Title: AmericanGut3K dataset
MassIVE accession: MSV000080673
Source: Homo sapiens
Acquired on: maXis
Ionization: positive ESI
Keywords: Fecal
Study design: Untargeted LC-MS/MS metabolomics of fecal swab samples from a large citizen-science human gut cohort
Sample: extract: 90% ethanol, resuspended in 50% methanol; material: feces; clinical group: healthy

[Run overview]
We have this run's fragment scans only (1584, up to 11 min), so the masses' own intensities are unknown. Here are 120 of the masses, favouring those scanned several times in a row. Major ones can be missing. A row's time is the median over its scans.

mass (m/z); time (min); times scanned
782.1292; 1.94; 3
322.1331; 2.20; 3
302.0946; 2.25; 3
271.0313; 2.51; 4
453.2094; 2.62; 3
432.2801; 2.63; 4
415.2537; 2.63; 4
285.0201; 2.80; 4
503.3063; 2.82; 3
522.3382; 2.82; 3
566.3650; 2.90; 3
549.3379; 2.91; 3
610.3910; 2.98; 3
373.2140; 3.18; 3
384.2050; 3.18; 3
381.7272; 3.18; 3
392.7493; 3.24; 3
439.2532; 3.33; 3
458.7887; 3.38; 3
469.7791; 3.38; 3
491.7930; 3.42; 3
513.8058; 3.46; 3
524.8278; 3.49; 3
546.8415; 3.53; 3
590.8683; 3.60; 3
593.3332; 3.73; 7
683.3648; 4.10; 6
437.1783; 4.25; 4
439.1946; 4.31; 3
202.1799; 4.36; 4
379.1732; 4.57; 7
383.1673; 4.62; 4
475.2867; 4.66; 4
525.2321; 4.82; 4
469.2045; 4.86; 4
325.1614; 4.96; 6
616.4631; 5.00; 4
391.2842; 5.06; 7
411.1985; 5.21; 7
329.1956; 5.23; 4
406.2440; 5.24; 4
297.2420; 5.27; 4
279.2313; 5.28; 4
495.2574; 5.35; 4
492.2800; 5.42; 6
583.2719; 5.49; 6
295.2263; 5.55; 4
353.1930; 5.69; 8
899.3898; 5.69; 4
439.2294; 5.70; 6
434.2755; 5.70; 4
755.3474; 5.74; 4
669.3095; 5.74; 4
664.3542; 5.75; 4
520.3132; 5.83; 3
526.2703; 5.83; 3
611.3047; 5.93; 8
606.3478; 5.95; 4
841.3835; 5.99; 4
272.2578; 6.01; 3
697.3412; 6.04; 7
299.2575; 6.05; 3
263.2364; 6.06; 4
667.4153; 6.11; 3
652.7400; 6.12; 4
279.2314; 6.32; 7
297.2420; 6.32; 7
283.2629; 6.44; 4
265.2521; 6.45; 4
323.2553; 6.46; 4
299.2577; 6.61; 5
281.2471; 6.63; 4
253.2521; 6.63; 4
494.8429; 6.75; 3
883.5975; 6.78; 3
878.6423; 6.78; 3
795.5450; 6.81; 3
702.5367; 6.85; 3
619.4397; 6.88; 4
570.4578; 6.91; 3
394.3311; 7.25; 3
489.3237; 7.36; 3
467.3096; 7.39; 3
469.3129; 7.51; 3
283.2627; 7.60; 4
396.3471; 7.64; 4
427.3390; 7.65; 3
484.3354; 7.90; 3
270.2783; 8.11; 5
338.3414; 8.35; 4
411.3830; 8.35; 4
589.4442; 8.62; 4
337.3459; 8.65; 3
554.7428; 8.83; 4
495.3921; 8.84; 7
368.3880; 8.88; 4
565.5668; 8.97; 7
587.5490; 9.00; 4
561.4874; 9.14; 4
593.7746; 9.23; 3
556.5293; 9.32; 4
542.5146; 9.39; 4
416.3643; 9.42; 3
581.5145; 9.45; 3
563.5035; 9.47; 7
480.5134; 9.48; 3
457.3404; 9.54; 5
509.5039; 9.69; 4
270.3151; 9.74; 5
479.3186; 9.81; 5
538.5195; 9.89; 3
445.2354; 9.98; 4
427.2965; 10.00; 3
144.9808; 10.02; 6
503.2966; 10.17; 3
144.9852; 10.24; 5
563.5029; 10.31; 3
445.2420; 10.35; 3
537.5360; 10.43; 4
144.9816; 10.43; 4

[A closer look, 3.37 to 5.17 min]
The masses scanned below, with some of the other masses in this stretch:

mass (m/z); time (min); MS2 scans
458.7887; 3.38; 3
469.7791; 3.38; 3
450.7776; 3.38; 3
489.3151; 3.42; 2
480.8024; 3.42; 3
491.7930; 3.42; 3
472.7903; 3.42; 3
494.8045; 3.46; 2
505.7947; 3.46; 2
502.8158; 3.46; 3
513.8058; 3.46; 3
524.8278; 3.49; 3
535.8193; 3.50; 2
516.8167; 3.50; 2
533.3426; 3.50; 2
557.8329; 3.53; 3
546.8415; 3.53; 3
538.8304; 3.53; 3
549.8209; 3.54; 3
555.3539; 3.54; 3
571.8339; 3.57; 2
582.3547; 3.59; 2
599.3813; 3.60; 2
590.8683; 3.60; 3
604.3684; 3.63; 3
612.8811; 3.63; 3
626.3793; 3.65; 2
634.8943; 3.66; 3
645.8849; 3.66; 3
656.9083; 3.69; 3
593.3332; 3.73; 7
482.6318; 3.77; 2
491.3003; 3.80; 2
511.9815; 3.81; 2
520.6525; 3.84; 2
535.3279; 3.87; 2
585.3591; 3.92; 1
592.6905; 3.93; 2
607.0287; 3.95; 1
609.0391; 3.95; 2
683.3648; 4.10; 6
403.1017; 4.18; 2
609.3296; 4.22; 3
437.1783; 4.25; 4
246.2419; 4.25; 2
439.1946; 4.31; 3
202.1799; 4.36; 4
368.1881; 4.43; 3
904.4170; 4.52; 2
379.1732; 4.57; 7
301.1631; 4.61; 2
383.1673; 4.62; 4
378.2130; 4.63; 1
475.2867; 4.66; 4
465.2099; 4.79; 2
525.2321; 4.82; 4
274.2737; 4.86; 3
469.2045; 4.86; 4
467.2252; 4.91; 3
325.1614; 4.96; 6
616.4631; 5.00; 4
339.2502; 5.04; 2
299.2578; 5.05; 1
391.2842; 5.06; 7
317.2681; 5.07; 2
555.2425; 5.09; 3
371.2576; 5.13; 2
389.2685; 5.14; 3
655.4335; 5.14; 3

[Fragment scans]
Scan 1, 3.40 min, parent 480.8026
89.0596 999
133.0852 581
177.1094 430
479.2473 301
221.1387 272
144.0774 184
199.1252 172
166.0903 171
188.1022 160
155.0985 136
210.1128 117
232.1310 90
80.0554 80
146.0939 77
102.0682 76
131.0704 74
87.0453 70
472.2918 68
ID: By mass alone: 131.0704 C6H11O3+, 89.0596 C4H9O2+. Possible markers: 89.0596 (polyethylene glycol unit). No confident formula. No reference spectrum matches.

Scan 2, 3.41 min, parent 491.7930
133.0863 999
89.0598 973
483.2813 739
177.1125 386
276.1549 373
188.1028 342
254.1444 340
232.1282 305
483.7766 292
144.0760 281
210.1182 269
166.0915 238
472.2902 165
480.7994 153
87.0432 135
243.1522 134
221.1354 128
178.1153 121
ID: By mass alone: 144.0760 C5H10N3O2+, 133.0863 C6H13O3+, 89.0598 C4H9O2+, 87.0432 C4H7O2+. Possible markers: 133.0863 (polyethylene glycol unit), 89.0598 (polyethylene glycol unit). No confident formula. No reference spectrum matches.

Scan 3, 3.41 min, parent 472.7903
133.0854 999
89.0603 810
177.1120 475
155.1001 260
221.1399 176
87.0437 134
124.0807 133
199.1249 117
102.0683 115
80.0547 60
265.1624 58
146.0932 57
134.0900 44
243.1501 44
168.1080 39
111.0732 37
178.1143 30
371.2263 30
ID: By mass alone: 89.0603 C4H9O2+, 87.0437 C4H7O2+. Possible markers: 89.0603 (polyethylene glycol unit). No confident formula. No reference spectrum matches.

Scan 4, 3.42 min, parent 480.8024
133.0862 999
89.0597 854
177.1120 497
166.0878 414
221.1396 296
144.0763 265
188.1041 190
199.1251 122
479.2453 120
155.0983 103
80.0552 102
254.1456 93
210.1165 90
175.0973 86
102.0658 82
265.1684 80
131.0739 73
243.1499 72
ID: By mass alone: 144.0763 C5H10N3O2+, 133.0862 C6H13O3+, 102.0658 C3H8N3O+, 89.0597 C4H9O2+. Possible markers: 133.0862 (polyethylene glycol unit), 89.0597 (polyethylene glycol unit). No confident formula. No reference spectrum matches.

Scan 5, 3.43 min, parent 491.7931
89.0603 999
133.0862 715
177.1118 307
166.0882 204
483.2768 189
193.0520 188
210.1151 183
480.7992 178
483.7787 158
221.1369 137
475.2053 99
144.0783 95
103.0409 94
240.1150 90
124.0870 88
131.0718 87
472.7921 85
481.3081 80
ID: By mass alone: 133.0862 C6H13O3+, 89.0603 C4H9O2+. Possible markers: 133.0862 (polyethylene glycol unit), 89.0603 (polyethylene glycol unit). No confident formula. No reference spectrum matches.

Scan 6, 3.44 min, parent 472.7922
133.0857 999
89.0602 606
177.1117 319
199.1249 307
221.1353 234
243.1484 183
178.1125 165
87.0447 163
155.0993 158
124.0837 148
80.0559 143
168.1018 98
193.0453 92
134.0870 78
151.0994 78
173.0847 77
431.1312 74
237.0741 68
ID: By mass alone: 89.0602 C4H9O2+, 87.0447 C4H7O2+. Possible markers: 89.0602 (polyethylene glycol unit). No confident formula. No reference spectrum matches.

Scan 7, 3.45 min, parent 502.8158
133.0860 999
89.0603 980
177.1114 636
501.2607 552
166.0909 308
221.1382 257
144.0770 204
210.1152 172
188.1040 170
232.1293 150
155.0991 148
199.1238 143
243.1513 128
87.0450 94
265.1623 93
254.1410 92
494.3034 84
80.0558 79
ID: By mass alone: 133.0860 C6H13O3+, 89.0603 C4H9O2+. Possible markers: 133.0860 (polyethylene glycol unit), 89.0603 (polyethylene glycol unit). No confident formula. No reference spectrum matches.

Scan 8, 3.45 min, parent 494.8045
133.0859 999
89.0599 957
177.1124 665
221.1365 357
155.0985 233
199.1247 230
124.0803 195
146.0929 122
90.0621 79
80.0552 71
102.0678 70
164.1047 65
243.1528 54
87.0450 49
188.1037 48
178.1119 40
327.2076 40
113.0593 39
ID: By mass alone: 133.0859 C6H13O3+, 89.0599 C4H9O2+. Possible markers: 133.0859 (polyethylene glycol unit), 89.0599 (polyethylene glycol unit). No confident formula. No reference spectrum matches.

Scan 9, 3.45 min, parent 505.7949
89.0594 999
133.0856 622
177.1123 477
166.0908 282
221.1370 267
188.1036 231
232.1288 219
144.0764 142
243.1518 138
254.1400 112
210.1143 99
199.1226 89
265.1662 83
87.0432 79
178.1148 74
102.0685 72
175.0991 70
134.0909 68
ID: By mass alone: 144.0764 C5H10N3O2+, 89.0594 C4H9O2+, 87.0432 C4H7O2+. Possible markers: 89.0594 (polyethylene glycol unit). No confident formula. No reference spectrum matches.

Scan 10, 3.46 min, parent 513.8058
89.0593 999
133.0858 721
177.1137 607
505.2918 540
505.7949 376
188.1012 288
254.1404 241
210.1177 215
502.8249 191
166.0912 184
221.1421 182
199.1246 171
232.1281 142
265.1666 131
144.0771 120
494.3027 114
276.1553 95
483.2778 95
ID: By mass alone: 89.0593 C4H9O2+. Possible markers: 89.0593 (polyethylene glycol unit). No confident formula. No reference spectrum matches.

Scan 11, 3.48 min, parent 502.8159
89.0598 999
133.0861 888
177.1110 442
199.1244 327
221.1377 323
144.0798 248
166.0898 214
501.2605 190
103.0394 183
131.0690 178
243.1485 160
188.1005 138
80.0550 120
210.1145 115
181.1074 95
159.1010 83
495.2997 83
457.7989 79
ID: By mass alone: 133.0861 C6H13O3+, 103.0394 C4H7O3+, 89.0598 C4H9O2+. Possible markers: 133.0861 (polyethylene glycol unit), 89.0598 (polyethylene glycol unit). No confident formula. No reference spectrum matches.

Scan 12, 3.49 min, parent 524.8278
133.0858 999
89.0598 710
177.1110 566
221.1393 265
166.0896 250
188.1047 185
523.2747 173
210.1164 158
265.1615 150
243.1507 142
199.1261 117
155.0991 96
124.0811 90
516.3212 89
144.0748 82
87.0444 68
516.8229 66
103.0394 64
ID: By mass alone: 103.0394 C4H7O3+, 89.0598 C4H9O2+, 87.0444 C4H7O2+. Possible markers: 89.0598 (polyethylene glycol unit). No confident formula. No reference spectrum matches.

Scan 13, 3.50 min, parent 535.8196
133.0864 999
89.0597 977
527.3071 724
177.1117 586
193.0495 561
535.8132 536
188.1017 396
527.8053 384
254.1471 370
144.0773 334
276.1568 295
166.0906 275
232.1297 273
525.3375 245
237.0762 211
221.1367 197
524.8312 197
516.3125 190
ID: By mass alone: 133.0864 C6H13O3+, 89.0597 C4H9O2+. Possible markers: 133.0864 (polyethylene glycol unit), 89.0597 (polyethylene glycol unit). No confident formula. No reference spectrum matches.

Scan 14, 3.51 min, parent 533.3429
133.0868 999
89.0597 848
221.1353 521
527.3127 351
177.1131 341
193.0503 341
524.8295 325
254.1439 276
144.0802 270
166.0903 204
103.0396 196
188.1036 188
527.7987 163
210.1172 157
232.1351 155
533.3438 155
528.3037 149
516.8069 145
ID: By mass alone: 144.0802 C10H10N+, 103.0396 C4H7O3+, 89.0597 C4H9O2+. Possible markers: 89.0597 (polyethylene glycol unit). No confident formula. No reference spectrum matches.

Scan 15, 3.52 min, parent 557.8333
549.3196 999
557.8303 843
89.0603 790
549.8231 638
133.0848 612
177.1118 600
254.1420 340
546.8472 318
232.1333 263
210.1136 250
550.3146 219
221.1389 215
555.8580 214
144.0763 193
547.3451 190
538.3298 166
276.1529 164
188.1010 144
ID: By mass alone: 144.0763 C5H10N3O2+, 89.0603 C4H9O2+. Possible markers: 89.0603 (polyethylene glycol unit). No confident formula. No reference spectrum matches.

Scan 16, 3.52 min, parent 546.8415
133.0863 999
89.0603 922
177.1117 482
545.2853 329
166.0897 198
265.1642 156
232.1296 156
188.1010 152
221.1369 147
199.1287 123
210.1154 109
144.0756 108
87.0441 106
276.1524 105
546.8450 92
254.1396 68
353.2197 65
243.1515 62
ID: By mass alone: 133.0863 C6H13O3+, 89.0603 C4H9O2+, 87.0441 C4H7O2+. Possible markers: 133.0863 (polyethylene glycol unit), 89.0603 (polyethylene glycol unit). No confident formula. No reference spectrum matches.

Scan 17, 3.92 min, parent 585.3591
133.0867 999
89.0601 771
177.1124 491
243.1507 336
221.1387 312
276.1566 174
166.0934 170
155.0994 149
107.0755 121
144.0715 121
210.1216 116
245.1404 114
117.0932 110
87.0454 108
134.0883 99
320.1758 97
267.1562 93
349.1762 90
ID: By mass alone: 133.0867 C6H13O3+, 89.0601 C4H9O2+. Possible markers: 133.0867 (polyethylene glycol unit), 89.0601 (polyethylene glycol unit). No confident formula. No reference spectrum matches.

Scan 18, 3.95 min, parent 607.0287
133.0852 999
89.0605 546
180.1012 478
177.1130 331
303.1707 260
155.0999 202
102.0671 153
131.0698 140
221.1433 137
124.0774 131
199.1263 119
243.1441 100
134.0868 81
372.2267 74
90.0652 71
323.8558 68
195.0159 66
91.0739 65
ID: By mass alone: 89.0605 C4H9O2+. Possible markers: 89.0605 (polyethylene glycol unit). No confident formula. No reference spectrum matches.

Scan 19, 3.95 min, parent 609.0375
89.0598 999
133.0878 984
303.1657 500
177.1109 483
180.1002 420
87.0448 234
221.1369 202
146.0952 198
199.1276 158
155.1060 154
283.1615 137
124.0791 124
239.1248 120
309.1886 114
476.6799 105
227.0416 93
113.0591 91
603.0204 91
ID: By mass alone: 89.0598 C4H9O2+, 87.0448 C4H7O2+. Possible markers: 89.0598 (polyethylene glycol unit). No confident formula. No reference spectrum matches.

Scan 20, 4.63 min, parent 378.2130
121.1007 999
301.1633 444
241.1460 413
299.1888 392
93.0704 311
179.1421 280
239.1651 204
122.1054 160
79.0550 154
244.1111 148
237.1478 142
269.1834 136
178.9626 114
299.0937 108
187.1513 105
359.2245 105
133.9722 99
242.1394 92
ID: Composition C17H32NO8+; not identified further.
Assigned peaks:
79.0550: C6H7+
93.0704: C7H9+
121.1007: C9H13+
179.1421: C12H19O+
237.1478: C14H21O3+
239.1651: C14H23O3+
241.1460: C16H19NO+•
242.1394: C12H20NO4+
301.1633: C15H25O6+ (loss of C2H7NO2)

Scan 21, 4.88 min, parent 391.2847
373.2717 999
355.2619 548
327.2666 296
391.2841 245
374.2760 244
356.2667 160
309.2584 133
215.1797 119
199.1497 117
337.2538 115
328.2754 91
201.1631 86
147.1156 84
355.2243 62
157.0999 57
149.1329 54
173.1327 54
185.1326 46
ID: C24H38O4, [M+H]+: 12-Ketolithocholic acid or an isomer (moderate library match). CC12C(=O)CC3C(CCC4CC(O)CCC43C)C1CCC2C(C)CCC(=O)O Alternative with the same formula: 3a,7k-chenodeoxy-cholic-acid (CC(CCC(=O)O)C1CCC2C3C(=O)CC4CC(O)CCC4(C)C3CCC12C).
Assigned peaks:
149.1329: C11H17+
201.1631: C15H21+
215.1797: C16H23+
309.2584: C23H33+
327.2666: C23H35O+ (loss of CH2O2 + H2O)
337.2538: C24H33O+ (loss of 3 H2O)
355.2619: C24H35O2+ (loss of 2 H2O)
373.2717: C24H37O3+ (loss of H2O)
391.2841: C24H39O4+ precursor

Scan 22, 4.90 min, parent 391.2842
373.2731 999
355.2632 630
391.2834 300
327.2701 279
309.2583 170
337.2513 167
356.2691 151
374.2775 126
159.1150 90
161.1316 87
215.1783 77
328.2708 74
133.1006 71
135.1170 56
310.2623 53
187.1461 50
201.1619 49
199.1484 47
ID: Composition C24H39O4+; not identified further. Likely class: Steroids and steroid derivatives.
Assigned peaks:
133.1006: C10H13+
135.1170: C10H15+
161.1316: C12H17+
199.1484: C15H19+
215.1783: C16H23+
309.2583: C23H33+
337.2513: C24H33O+ (loss of 3 H2O)
355.2632: C24H35O2+ (loss of 2 H2O)
373.2731: C24H37O3+ (loss of H2O)
391.2834: C24H39O4+ precursor

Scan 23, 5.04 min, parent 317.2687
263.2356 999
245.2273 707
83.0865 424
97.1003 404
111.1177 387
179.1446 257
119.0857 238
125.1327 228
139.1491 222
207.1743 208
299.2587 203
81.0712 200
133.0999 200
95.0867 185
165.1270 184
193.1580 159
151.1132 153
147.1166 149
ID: C18H37O4+; most likely C18H36O4 as [M+H]+. No structure assigned.
Assigned peaks:
83.0865: C6H11+
97.1003: C7H13+
111.1177: C8H15+
119.0857: C9H11+
125.1327: C9H17+
147.1166: C11H15+
165.1270: C11H17O+
245.2273: C18H29+
263.2356: C18H31O+ (loss of 3 H2O)
299.2587: C18H35O3+ (loss of H2O)

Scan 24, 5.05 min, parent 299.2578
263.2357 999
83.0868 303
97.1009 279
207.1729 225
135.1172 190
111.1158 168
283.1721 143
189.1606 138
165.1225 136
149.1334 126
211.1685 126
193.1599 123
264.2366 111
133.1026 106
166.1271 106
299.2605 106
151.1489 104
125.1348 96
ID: Comes out with scan 23, and together they fit one molecule, C18H36O4, as [M+H]+ there and [M+H-H2O]+ here. That would make the ion C18H35O3+.
Assigned peaks:
97.1009: C7H13+
111.1158: C8H15+
135.1172: C10H15+
149.1334: C11H17+
151.1489: C11H19+
211.1685: C13H23O2+ (loss of C5H12O)
263.2357: C18H31O+ (loss of 2 H2O)
299.2605: C18H35O3+ precursor

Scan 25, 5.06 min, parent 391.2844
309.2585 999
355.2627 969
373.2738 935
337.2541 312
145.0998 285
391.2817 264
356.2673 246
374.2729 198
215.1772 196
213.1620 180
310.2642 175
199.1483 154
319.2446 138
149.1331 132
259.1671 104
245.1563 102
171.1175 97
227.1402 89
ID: Tentative: 12-Ketolithocholic acid (C24H38O4, [M+H]+), CC(CCC(=O)O)C1CCC2C3CCC4CC(O)CCC4(C)C3CC(=O)C12C, or a close isomer.
Assigned peaks:
149.1331: C11H17+
199.1483: C15H19+
309.2585: C23H33+
337.2541: C24H33O+ (loss of 3 H2O)
355.2627: C24H35O2+ (loss of 2 H2O)
373.2738: C24H37O3+ (loss of H2O)
391.2817: C24H39O4+ precursor

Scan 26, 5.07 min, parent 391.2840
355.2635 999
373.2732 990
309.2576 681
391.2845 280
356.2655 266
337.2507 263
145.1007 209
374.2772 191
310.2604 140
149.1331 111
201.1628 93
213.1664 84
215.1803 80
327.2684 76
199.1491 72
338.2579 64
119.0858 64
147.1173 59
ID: [M+H]+ of C24H38O4. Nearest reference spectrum 12-Ketolithocholic acid, CC(CCC(=O)O)C1CCC2C3CCC4CC(O)CCC4(C)C3CC(=O)C12C; the fit is partial, so an isomer is as likely.
Assigned peaks:
145.1007: C11H13+
149.1331: C11H17+
199.1491: C15H19+
201.1628: C15H21+
215.1803: C16H23+
309.2576: C23H33+
327.2684: C23H35O+ (loss of CH2O2 + H2O)
337.2507: C24H33O+ (loss of 3 H2O)
355.2635: C24H35O2+ (loss of 2 H2O)
373.2732: C24H37O3+ (loss of H2O)
391.2845: C24H39O4+ precursor

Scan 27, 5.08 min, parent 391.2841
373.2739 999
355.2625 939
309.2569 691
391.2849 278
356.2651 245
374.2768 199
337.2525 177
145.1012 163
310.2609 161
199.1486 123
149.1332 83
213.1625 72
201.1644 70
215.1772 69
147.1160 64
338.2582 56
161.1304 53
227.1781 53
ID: [M+H]+ of C24H38O4. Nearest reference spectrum 12-Ketolithocholic acid, CC(CCC(=O)O)C1CCC2C3CCC4CC(O)CCC4(C)C3CC(=O)C12C; the fit is partial, so an isomer is as likely.
Assigned peaks:
145.1012: C11H13+
149.1332: C11H17+
199.1486: C15H19+
201.1644: C15H21+
309.2569: C23H33+
337.2525: C24H33O+ (loss of 3 H2O)
355.2625: C24H35O2+ (loss of 2 H2O)
373.2739: C24H37O3+ (loss of H2O)
391.2849: C24H39O4+ precursor

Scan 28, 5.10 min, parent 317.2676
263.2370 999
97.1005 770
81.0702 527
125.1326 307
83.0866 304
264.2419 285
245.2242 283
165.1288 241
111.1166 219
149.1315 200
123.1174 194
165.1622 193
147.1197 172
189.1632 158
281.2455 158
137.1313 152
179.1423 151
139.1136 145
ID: C18H37O4+; most likely C18H36O4 as [M+H]+. No structure assigned. This scan alone may not settle the call.
Assigned peaks:
81.0702: C6H9+
97.1005: C7H13+
111.1166: C8H15+
123.1174: C9H15+
125.1326: C9H17+
149.1315: C11H17+
263.2370: C18H31O+ (loss of 3 H2O)

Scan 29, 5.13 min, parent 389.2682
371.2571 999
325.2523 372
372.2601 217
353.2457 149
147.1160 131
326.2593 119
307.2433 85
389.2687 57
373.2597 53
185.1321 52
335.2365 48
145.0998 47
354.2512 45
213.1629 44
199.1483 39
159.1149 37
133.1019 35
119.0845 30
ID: Composition C24H37O4+; not identified further.
Assigned peaks:
147.1160: C11H15+
185.1321: C14H17+
213.1629: C16H21+
307.2433: C23H31+
325.2523: C23H33O+ (loss of CH2O2 + H2O)
326.2593: C23H34O+•
335.2365: C24H31O+ (loss of 3 H2O)
353.2457: C24H33O2+ (loss of 2 H2O)
371.2571: C24H35O3+ (loss of H2O)
389.2687: C24H37O4+ precursor

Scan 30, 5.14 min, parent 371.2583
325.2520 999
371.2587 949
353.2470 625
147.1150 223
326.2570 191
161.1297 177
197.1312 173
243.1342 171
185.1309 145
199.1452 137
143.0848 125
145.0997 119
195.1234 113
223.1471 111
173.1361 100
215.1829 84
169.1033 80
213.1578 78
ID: Composition C24H35O3+; not identified further.
Assigned peaks:
143.0848: C11H11+
223.1471: C17H19+
325.2520: C23H33O+ (loss of CH2O2)
353.2470: C24H33O2+ (loss of H2O)
371.2587: C24H35O3+ precursor

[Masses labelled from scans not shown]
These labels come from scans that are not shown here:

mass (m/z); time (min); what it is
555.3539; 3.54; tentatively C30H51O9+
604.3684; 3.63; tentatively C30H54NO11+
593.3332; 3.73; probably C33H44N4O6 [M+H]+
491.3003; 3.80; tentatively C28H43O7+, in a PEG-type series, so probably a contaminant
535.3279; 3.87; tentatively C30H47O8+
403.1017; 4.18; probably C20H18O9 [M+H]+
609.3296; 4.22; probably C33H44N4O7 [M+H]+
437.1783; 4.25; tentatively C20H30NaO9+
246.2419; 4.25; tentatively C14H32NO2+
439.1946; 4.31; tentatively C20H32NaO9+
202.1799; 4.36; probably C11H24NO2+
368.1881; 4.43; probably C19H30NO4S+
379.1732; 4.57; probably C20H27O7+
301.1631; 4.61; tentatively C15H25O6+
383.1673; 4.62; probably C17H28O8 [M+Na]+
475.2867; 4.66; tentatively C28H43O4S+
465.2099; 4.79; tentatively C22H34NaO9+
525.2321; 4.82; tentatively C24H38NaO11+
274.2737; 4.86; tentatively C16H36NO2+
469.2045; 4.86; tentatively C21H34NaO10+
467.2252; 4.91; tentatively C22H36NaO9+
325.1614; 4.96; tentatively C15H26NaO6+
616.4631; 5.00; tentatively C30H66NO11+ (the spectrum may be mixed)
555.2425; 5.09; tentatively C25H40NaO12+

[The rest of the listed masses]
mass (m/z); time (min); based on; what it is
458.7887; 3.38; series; probably an ethoxylated polymer, in a series with steps of C2H4O
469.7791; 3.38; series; probably an ethoxylated polymer, in a series with steps of C2H4O
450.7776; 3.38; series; probably an ethoxylated polymer, in a series with steps of C2H4O
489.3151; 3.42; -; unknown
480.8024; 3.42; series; probably an ethoxylated polymer, in a series with steps of C2H4O
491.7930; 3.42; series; probably an ethoxylated polymer, in a series with steps of C2H4O
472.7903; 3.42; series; probably an ethoxylated polymer, in a series with steps of C2H4O
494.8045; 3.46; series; probably an ethoxylated polymer, in a series with steps of C2H4O
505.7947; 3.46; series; probably an ethoxylated polymer, in a series with steps of C2H4O
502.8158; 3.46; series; probably an ethoxylated polymer, in a series with steps of C2H4O
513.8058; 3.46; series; probably an ethoxylated polymer, in a series with steps of C2H4O
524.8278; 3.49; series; probably an ethoxylated polymer, in a series with steps of C2H4O
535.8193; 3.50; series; probably an ethoxylated polymer, in a series with steps of C2H4O
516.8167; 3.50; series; probably an ethoxylated polymer, in a series with steps of C2H4O
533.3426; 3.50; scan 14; unknown
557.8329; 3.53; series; probably an ethoxylated polymer, in a series with steps of C2H4O
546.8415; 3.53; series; probably an ethoxylated polymer, in a series with steps of C2H4O
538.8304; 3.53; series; probably an ethoxylated polymer, in a series with steps of C2H4O
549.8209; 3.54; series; probably an ethoxylated polymer, in a series with steps of C2H4O
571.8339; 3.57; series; probably an ethoxylated polymer, in a series with steps of C2H4O
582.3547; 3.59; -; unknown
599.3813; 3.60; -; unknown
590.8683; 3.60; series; probably an ethoxylated polymer, in a series with steps of C2H4O
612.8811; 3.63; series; probably an ethoxylated polymer, in a series with steps of C2H4O
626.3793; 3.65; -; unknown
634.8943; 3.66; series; probably an ethoxylated polymer, in a series with steps of C2H4O
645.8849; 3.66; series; probably an ethoxylated polymer, in a series with steps of C2H4O
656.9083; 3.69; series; probably an ethoxylated polymer, in a series with steps of C2H4O
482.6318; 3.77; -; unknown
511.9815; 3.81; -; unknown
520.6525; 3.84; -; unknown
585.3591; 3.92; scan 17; unknown
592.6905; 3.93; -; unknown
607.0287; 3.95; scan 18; unknown
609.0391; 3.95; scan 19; unknown
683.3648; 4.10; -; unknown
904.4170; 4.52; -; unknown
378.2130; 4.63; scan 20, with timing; probably [M+NH4]+ of the molecule that gives 383.1673 (C17H28O8)
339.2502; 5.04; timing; probably [M+Na]+ of the molecule that gives 317.2681 (C18H36O4)
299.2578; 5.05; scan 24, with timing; probably [M+H-H2O]+ of the molecule that gives 317.2681 (C18H36O4)
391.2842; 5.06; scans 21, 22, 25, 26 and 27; tentatively 12-Ketolithocholic acid or an isomer, C24H38O4 [M+H]+
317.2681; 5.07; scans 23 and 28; probably C18H36O4 [M+H]+
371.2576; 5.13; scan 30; C24H35O3+
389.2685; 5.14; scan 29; C24H37O4+
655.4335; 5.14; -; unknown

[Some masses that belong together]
- At 4.62 min, 2 masses probably come from one molecule, C17H28O8: 383.1673 [M+Na]+ and 378.2130 [M+NH4]+.
- At 5.07 min, 3 masses probably come from one molecule, C18H36O4: 317.2681 [M+H]+, 339.2502 [M+Na]+ and 299.2578 [M+H-H2O]+.